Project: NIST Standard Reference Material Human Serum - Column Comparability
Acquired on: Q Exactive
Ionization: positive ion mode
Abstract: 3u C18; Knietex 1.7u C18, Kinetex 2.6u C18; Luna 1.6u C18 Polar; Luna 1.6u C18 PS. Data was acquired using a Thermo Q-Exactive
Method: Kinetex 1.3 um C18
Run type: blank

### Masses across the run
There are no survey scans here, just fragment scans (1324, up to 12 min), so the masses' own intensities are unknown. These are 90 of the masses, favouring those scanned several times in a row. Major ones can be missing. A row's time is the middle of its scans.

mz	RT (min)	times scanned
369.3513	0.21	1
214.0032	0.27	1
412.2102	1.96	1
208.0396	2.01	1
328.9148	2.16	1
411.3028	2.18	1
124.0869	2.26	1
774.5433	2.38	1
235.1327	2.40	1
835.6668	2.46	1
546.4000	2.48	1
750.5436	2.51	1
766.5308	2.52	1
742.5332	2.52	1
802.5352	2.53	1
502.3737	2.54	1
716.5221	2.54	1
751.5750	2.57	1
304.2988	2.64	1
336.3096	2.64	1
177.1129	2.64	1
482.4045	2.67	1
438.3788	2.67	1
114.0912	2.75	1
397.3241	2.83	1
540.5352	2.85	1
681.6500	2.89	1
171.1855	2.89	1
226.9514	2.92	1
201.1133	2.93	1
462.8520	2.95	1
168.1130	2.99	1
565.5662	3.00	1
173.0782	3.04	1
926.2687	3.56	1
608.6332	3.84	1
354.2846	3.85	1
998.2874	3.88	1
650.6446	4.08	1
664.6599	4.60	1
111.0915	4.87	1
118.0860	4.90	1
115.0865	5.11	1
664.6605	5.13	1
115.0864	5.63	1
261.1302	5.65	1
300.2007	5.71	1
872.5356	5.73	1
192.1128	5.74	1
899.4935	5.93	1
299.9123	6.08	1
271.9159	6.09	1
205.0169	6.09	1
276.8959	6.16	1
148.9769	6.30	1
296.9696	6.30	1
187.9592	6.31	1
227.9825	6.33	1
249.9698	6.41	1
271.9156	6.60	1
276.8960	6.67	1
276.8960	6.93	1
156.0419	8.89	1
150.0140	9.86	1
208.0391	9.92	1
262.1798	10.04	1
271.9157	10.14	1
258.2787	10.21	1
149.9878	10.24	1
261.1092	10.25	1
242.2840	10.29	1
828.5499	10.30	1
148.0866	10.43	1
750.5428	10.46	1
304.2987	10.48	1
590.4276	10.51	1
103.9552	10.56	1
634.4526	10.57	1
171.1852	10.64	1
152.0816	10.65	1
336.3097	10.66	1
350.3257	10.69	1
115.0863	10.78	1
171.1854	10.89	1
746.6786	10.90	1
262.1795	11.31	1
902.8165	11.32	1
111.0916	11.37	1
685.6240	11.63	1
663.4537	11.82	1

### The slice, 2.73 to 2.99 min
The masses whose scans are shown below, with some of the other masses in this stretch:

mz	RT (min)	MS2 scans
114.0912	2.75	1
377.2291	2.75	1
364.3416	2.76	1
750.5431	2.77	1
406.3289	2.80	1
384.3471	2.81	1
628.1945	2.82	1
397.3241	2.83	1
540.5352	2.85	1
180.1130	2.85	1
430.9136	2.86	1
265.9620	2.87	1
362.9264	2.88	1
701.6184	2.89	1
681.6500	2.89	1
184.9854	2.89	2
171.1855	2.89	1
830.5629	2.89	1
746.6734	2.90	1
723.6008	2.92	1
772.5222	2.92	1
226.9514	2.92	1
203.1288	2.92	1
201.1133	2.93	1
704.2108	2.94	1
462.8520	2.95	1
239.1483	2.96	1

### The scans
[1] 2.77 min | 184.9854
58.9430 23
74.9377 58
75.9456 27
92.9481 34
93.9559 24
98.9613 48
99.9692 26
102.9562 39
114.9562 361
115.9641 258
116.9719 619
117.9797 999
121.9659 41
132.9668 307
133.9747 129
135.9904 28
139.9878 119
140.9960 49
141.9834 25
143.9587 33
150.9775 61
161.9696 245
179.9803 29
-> Reads as inorganic or metal-containing ion. (p = 0.80)

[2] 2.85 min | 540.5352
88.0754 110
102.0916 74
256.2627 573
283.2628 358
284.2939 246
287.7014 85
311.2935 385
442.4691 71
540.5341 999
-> The ion is C34H70NO3+. (p = 0.99)

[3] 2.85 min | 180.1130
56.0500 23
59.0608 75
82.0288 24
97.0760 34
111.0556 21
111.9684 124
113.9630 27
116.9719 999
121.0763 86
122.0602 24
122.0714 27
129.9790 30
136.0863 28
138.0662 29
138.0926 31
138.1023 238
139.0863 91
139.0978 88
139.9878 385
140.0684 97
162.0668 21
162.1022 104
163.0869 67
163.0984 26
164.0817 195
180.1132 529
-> Neutral losses: H2O to 162.1022, C2H2O to 138.1023. Ion C9H14N3O+, likely [M+H]+ of C9H13N3O; structure open. Much of the strong signal is not assigned to this ion.

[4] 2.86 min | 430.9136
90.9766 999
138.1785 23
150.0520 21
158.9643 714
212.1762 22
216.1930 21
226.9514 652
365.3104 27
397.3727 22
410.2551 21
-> Reads as salt cluster ion. (p = 0.84)

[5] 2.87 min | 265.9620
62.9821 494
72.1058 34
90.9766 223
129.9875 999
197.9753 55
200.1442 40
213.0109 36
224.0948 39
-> Reads as inorganic or metal-containing ion. (p = 0.80)

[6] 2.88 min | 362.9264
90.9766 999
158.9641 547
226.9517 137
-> Reads as salt cluster ion. (p = 0.94)

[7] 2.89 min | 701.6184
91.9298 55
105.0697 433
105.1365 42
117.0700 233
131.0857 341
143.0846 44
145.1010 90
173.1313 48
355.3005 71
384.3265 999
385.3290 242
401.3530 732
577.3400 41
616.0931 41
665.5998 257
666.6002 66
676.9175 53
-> Neutral losses: 2 H2O to 665.5998. Ion formula probably C44H81N2O4+. (p = 0.67).
Possible structures for C44H80N2O4 [M+H]+ (probability):
CCCCCCC(O)CCCCCCCCCCC(=O)NCc1cccc(CNC(=O)CCCCCCCCCCC(O)CCCCCC)c1 (41%)
not listed (59%)

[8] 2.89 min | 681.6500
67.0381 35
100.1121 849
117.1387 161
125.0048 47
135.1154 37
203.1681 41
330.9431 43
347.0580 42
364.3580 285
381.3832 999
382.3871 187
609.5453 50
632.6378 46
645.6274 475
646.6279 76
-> Ion C42H85N2O4+, likely [M+H]+ of C42H84N2O4; structure open. (p = 0.97)

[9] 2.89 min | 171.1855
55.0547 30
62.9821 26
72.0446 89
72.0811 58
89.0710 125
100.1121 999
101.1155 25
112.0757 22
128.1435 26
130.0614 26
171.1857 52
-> Ion C10H23N2+, likely [M+H]+ of C10H22N2; structure open. (p = 0.90)

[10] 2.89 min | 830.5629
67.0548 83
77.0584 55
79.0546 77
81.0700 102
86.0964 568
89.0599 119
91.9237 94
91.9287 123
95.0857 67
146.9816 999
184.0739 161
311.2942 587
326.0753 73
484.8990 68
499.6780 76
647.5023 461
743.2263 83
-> Ion C46H82NNaO8P+, likely [M+Na]+ of C46H82NO8P; structure open. This scan alone may not settle the call. (p = 0.82)

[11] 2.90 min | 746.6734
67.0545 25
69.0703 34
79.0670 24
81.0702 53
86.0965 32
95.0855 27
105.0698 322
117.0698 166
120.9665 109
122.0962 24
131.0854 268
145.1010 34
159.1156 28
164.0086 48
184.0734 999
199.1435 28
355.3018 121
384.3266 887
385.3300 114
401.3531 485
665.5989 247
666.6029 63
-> Formula: undetermined. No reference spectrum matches.

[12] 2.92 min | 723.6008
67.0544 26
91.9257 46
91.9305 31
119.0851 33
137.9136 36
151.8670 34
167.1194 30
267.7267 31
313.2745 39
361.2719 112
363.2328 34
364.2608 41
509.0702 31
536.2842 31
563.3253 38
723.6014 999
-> Formula: undetermined. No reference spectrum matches.

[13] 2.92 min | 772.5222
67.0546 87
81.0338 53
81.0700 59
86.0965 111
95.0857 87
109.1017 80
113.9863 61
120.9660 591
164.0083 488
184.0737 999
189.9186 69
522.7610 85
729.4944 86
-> Formula: undetermined. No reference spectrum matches.

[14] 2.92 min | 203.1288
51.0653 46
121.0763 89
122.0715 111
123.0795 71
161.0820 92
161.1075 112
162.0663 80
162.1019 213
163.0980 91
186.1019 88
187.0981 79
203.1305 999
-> The ion is C11H15N4+. (p = 0.97)

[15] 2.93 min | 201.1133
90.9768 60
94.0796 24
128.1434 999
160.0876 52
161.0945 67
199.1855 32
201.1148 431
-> Ion formula probably C11H13N4+. The call may need more than this one scan. Much of the strong signal is not assigned to this ion.

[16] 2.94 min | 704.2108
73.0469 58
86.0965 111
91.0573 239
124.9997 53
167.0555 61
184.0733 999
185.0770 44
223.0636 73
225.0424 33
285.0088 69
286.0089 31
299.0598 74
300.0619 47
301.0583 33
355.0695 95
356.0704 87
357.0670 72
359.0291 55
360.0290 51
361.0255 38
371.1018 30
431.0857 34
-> Formula C25H42N3O16PS ([M+H]+), rings plus double bonds: 7. No structure assigned.

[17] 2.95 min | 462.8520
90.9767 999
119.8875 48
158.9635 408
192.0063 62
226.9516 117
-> Probably not a sample metabolite as such: salt cluster ion, C4H8O10Cl2Na6K+. (p = 0.87)

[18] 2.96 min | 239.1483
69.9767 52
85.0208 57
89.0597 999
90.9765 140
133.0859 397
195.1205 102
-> Likely pentaethylene glycol, OCCOCCOCCOCCOCCO or a close isomer (C10H22O6, [M+H]+). (p = 0.82).
Possible structures for C10H22O6 [M+H]+ (probability):
pentaethylene glycol, OCCOCCOCCOCCOCCO (44%)
not listed (56%)

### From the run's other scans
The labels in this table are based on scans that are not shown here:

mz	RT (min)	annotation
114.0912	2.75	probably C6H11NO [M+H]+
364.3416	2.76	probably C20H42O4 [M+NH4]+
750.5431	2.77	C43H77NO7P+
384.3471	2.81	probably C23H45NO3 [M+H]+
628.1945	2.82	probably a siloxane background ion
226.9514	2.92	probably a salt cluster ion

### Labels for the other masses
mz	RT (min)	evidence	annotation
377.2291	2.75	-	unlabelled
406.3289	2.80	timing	probably [M+Na]+ of the molecule that gives 384.3471 (C23H45NO3)
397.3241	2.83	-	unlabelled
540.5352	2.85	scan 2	C34H70NO3+
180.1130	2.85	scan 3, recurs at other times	probably C9H13N3O [M+H]+ (the spectrum may be mixed) (perhaps background, or a peak's tail)
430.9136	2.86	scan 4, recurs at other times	probably a salt cluster ion (perhaps background, or a peak's tail)
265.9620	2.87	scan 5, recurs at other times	probably an inorganic or metal-containing ion (perhaps background, or a peak's tail)
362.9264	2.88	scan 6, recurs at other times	probably a salt cluster ion (perhaps background, or a peak's tail)
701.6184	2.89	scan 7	tentatively C44H81N2O4+
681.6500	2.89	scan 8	probably C42H84N2O4 [M+H]+
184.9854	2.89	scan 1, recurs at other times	probably an inorganic or metal-containing ion (perhaps background, or a peak's tail)
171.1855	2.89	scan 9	probably C10H22N2 [M+H]+
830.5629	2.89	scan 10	probably C46H82NO8P [M+Na]+
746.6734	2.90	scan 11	unlabelled
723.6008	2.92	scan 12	unlabelled
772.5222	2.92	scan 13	unlabelled
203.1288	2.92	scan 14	C11H15N4+
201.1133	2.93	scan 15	tentatively C11H13N4+ (the spectrum may be mixed)
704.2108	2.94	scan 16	probably C25H42N3O16PS [M+H]+
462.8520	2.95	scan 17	probably a salt cluster ion
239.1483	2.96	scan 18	likely pentaethylene glycol or an isomer, C10H22O6 [M+H]+, usually a lab contaminant

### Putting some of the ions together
- At 2.81 min, 2 masses probably come from one molecule, C23H45NO3: 384.3471 [M+H]+ and 406.3289 [M+Na]+.